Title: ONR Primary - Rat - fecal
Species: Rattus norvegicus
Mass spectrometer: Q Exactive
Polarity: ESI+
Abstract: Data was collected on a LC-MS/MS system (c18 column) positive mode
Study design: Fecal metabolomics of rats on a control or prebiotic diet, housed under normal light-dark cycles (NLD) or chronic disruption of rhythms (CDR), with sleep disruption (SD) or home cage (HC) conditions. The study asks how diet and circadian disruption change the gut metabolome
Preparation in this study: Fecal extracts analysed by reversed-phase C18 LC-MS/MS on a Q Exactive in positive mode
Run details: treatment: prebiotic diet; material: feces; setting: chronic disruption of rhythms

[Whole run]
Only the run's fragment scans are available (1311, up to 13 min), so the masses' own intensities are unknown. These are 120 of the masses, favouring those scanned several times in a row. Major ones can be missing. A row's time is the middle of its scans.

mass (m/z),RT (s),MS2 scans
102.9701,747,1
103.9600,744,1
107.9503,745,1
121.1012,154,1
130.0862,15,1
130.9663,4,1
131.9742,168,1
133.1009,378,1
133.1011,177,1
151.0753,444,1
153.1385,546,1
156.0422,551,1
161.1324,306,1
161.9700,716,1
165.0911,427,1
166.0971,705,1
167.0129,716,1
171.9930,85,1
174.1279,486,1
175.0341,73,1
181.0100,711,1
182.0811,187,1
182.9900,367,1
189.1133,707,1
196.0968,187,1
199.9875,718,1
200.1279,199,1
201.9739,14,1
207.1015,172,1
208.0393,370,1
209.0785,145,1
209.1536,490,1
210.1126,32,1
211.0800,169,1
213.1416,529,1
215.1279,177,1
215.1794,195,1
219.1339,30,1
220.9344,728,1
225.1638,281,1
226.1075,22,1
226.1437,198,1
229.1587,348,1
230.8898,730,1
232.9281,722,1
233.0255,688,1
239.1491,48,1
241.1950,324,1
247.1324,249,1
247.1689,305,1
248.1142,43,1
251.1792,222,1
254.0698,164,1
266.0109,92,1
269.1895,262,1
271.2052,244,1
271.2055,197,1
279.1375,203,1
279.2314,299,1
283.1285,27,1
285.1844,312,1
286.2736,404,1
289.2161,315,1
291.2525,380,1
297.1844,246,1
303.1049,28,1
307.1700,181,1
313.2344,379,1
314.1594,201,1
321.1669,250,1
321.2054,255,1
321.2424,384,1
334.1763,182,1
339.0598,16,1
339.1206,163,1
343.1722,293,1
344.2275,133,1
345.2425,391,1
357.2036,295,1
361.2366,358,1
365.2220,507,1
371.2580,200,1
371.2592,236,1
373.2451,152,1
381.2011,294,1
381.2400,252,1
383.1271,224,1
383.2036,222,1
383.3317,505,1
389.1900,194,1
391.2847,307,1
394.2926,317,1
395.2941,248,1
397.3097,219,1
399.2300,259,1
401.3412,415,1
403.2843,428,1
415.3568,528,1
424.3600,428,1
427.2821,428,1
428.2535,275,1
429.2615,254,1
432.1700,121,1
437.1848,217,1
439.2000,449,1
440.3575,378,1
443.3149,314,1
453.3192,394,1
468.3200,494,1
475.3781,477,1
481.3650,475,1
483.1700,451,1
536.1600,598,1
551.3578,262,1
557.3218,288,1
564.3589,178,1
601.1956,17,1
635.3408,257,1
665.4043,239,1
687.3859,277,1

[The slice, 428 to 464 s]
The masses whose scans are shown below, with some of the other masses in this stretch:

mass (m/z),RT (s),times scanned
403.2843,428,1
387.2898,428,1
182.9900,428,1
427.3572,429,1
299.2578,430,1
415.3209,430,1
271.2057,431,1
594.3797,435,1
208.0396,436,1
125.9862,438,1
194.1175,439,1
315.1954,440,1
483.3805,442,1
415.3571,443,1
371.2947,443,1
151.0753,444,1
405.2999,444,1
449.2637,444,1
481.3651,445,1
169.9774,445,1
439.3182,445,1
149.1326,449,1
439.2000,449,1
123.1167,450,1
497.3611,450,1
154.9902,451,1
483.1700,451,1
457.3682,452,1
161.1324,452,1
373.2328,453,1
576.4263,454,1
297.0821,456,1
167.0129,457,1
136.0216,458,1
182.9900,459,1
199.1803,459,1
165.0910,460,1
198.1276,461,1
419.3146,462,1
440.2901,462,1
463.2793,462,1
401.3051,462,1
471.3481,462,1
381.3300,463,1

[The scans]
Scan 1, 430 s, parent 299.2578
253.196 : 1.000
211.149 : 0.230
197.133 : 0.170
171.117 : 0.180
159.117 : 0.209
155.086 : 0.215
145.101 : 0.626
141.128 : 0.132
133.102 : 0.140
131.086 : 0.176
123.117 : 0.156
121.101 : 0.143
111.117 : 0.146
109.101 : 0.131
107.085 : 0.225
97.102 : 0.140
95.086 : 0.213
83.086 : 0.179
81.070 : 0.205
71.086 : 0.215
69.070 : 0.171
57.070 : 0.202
Assigned ions: 145.101 C11H13+, 107.085 C8H11+, 71.086 C5H11+. The ion is C18H35O3+. Confidence 1.00.
Structure candidates for C18H34O3 [M+H]+, most likely first: 9% 10-Oxooctadecanoic acid, CCCCCCCCC(=O)CCCCCCCCC(=O)O | 6% FA 18:1+1O, CCCCCCCCC1OC1CCCCCCCC(=O)O | 85% not listed

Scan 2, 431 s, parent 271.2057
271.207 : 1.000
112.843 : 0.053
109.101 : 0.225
The ion is C19H27O+. A better scan would help confirm this. Confidence 0.92.

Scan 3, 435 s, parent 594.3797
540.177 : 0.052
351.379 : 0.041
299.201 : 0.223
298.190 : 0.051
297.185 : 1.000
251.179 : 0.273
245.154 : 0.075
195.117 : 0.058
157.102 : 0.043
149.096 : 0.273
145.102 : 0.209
Tentative formulas, best first: C36H52NO6+ 0.67. Under C36H52NO6+: assigned ions: 297.185 C20H25O2+, 251.179 C19H23+, 149.096 C10H13O+. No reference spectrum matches.

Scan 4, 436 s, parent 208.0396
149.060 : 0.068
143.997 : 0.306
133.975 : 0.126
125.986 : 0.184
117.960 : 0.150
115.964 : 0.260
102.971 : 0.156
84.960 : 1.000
Likely calcium adduct ion: CaC7H10N3O2+. Confidence 0.80.

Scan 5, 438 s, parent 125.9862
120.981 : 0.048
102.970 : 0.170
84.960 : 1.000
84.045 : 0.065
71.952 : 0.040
Likely calcium adduct ion: CaC3H4NO2+. Confidence 0.65.

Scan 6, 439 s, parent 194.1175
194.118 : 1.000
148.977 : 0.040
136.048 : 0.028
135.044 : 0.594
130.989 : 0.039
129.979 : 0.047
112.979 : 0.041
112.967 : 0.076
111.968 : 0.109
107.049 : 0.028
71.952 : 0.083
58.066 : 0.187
Losses from the precursor: C3H9N to 135.044. Assigned product ions: 135.044 C8H7O2+, 58.066 C3H8N+. C11H16NO2+; most likely C11H16NO2 as [M]+. No structure assigned. Confidence 0.74.
Structure candidates for C11H16NO2 [M]+, most likely first: 53% (4-carboxyphenyl)methyl-trimethylazanium, C[N+](C)(C)Cc1ccc(C(=O)O)cc1 | 47% not listed

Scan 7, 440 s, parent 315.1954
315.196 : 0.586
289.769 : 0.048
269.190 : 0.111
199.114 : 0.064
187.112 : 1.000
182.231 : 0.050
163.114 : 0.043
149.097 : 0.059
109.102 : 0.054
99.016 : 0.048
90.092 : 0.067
Losses from the precursor: CH2O2 to 269.190. Tentatively CC(C)c1ccc2c(c1)C(=O)CC1C(C)(C(=O)O)CCCC21C (C20H26O3, [M+H]+). Confidence 0.54. Class: Prenol lipids. A better scan would help confirm this.
Structure candidates for C20H26O3 [M+H]+, most likely first: 54% CC(C)c1ccc2c(c1)C(=O)CC1C(C)(C(=O)O)CCCC21C | 4% CCc1c(C)ccc2c1C(=O)CC1C(C)(C(=O)O)CCCC21C | 42% not listed

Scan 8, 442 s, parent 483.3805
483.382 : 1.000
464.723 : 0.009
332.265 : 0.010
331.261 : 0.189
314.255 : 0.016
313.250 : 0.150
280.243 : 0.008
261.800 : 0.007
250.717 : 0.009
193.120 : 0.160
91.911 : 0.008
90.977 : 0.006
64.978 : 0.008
Best ion formula, uncertain: C30H52NaO3+. A better scan would help confirm this. Confidence 0.69.

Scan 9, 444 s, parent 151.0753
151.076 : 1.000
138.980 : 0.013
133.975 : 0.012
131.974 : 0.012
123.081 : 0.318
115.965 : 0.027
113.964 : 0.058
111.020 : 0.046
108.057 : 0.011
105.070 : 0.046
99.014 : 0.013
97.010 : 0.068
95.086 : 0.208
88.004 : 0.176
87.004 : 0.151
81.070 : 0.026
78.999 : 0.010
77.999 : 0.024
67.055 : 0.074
Losses from the precursor: CO to 123.081, CH2O2 to 105.070. The ion is C9H11O2+. A better scan would help confirm this. Confidence 0.97.

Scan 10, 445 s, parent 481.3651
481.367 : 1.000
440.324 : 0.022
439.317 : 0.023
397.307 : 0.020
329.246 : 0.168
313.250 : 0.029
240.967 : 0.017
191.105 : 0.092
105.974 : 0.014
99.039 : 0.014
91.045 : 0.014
Losses from the precursor: C3H6 to 439.317. Assigned product ions: 439.317 C27H44NaO3+, 397.307 C25H42NaO2+, 329.246 C20H34NaO2+, 313.250 C20H34NaO+, 191.105 C10H16NaO2+. Best ion formula, uncertain: C30H50NaO3+. Confidence 0.71.

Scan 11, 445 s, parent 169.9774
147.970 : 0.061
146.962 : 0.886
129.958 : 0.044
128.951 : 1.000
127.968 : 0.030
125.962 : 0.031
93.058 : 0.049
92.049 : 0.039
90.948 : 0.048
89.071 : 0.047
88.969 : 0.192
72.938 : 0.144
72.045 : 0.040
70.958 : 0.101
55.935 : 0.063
Reads as inorganic or metal-containing ion. Confidence 0.80.

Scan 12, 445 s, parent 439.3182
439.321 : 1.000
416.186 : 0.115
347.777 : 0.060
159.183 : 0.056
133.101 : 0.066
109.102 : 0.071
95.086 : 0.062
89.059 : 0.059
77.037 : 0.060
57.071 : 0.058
C27H44NaO3+; most likely C27H44O3 as [M+Na]+. No structure assigned. A better scan would help confirm this. Confidence 0.72.
Structure candidates for C27H44O3 [M+Na]+, most likely first: 36% Secalciferol, C=C1CCC(O)CC1=CC=C1CCCC2(C)C1CCC2C(C)CCC(O)C(C)(C)O | 3% 7-keto-25-hydroxycholesterol, CC(CCCC(C)(C)O)C1CCC2C3C(=O)C=C4CC(O)CCC4(C)C3CCC12C | 61% not listed

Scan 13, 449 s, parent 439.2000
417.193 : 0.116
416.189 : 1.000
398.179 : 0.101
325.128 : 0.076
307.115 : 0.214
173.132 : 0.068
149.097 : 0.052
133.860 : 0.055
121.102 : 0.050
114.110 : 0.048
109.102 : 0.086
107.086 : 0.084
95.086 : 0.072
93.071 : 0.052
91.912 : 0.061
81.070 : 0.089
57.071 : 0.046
Fragments with one fitting formula: 173.132 C13H17+, 109.102 C8H13+, 107.086 C8H11+, 95.086 C7H11+, 81.070 C6H9+. No confident formula. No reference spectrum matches.

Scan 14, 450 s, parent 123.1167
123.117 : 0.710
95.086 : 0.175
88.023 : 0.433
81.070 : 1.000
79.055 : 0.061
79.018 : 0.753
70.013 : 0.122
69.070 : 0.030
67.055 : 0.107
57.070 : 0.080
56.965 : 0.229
Losses from the precursor: C2H4 to 95.086, C3H6 to 81.070, C4H8 to 67.055. Fragments: 95.086 C7H11+, 81.070 C6H9+, 79.055 C6H7+, 67.055 C5H7+, 57.070 C4H9+. Best ion formula, uncertain: C9H15+.

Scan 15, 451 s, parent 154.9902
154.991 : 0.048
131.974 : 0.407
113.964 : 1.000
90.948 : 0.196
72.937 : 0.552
Reads as inorganic or metal-containing ion. Confidence 0.80.

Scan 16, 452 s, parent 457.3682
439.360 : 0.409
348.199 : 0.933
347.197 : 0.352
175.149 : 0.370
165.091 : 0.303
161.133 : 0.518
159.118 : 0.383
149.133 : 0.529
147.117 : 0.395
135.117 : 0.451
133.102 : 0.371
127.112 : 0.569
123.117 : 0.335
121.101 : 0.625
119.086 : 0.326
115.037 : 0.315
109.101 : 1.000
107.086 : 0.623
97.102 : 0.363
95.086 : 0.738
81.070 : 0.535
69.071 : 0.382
Fragments with one fitting formula: 121.101 C9H13+, 109.101 C8H13+, 107.086 C8H11+, 95.086 C7H11+, 81.070 C6H9+. No confident formula. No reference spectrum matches.

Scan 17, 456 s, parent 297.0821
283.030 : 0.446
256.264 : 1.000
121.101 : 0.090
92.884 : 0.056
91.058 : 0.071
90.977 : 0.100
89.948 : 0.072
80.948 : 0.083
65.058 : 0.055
Reads as metal adduct ion. Confidence 0.76.

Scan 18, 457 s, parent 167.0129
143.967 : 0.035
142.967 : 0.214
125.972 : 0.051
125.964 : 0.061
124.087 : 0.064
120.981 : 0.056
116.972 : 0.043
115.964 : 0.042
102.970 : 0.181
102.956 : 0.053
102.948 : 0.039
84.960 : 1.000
Reads as inorganic or metal-containing ion. Confidence 0.80.

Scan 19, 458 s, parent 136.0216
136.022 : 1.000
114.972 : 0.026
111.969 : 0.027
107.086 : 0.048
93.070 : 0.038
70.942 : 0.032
Best ion formula, uncertain: C7H6NS+.

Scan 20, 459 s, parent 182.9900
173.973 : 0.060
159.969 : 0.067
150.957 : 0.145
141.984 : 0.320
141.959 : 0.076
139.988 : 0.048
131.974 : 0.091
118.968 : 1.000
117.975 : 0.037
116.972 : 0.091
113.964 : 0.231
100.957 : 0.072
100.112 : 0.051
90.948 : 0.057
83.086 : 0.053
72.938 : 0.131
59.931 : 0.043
Reads as inorganic or metal-containing ion. Confidence 0.80.

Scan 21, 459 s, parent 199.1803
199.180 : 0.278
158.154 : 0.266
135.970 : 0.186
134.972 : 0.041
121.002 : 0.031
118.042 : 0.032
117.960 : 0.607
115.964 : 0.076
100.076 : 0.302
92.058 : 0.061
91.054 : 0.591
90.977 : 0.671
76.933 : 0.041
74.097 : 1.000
Assigned ions: 100.076 C5H10NO+, 91.054 C7H7+, 74.097 C4H12N+. Best ion formula, uncertain: C11H23N2O+. Confidence 0.61.
Structure candidates for C11H22N2O [M+H]+, most likely first: 49% 3-cyclohexyl-1,1-diethylurea, CCN(CC)C(=O)NC1CCCCC1 | 51% not listed

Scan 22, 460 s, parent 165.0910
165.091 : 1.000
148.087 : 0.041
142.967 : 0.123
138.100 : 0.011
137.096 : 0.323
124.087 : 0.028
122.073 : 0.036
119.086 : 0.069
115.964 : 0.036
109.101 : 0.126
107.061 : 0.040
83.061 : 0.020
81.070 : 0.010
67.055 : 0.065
Losses from the precursor: CO to 137.096, CH2O2 to 119.086. Assigned product ions: 137.096 C9H13O+, 119.086 C9H11+, 109.101 C8H13+, 67.055 C5H7+. C10H13O2+; most likely C10H12O2 as [M+H]+. No structure assigned. Confidence 0.71.
Structure candidates for C10H12O2 [M+H]+, most likely first: 61% Duroquinone, CC1=C(C)C(=O)C(C)=C(C)C1=O | 4% CC1=C2CCC(C)C=C2OC1=O | 35% not listed

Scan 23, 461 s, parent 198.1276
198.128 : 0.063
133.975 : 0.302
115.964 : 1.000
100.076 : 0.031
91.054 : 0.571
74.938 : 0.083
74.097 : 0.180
The ion is C14H16N+. Much of the strong signal is not assigned to this ion.

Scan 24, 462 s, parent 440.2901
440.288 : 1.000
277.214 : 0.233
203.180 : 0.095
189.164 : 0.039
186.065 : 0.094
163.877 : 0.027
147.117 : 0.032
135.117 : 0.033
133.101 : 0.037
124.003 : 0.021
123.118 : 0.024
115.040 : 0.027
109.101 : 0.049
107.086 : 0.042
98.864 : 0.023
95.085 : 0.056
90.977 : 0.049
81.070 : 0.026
Fragments with one fitting formula: 135.117 C10H15+, 133.101 C10H13+, 109.101 C8H13+, 107.086 C8H11+, 95.085 C7H11+. No confident formula. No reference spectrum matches.

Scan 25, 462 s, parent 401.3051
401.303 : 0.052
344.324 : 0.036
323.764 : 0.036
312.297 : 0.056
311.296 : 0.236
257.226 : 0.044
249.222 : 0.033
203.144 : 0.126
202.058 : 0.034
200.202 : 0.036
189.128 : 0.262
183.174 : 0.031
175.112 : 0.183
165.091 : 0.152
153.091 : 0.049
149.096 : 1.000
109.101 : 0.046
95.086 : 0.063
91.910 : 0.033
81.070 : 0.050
Assigned product ions: 189.128 C13H17O+, 175.112 C12H15O+, 165.091 C10H13O2+, 149.096 C10H13O+. C26H41O3+; most likely C26H40O3 as [M+H]+. No structure assigned. Confidence 0.73.

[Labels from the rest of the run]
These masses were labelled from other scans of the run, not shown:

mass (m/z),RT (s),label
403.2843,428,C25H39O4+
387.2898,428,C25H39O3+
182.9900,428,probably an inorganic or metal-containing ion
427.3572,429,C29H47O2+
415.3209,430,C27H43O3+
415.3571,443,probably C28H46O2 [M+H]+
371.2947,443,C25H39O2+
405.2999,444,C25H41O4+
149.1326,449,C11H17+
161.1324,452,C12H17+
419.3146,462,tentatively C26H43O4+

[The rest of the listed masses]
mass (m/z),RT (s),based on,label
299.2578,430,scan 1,C18H35O3+
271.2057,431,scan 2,probably C19H27O+
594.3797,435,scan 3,no label
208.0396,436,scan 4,probably a calcium adduct ion
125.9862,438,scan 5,probably a calcium adduct ion
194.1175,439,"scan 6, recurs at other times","probably C11H16NO2 [M]+ (perhaps background, or a peak's tail)"
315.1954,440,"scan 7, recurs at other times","tentatively CC(C)c1ccc2c(c1)C(=O)CC1C(C)(C(=O)O)CCCC21C, C20H26O3 [M+H]+ (perhaps background, or a peak's tail)"
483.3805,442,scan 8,tentatively C30H52NaO3+
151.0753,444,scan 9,probably C9H11O2+
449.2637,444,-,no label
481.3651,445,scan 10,tentatively C30H50NaO3+
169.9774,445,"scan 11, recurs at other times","probably an inorganic or metal-containing ion (perhaps background, or a peak's tail)"
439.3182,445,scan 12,probably C27H44O3 [M+Na]+
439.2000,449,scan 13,no label
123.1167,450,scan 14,tentatively C9H15+
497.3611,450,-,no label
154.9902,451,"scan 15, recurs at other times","probably an inorganic or metal-containing ion (perhaps background, or a peak's tail)"
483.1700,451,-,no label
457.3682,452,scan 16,no label
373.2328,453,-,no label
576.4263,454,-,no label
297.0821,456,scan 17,probably a metal adduct ion
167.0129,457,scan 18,probably an inorganic or metal-containing ion
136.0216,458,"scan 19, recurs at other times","tentatively C7H6NS+ (perhaps background, or a peak's tail)"
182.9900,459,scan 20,probably an inorganic or metal-containing ion
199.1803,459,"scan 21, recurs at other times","tentatively C11H23N2O+ (perhaps background, or a peak's tail)"
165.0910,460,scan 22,probably C10H12O2 [M+H]+
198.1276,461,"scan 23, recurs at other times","probably C14H16N+ (the spectrum may be mixed) (perhaps background, or a peak's tail)"
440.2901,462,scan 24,no label
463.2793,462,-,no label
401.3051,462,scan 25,probably C26H40O3 [M+H]+
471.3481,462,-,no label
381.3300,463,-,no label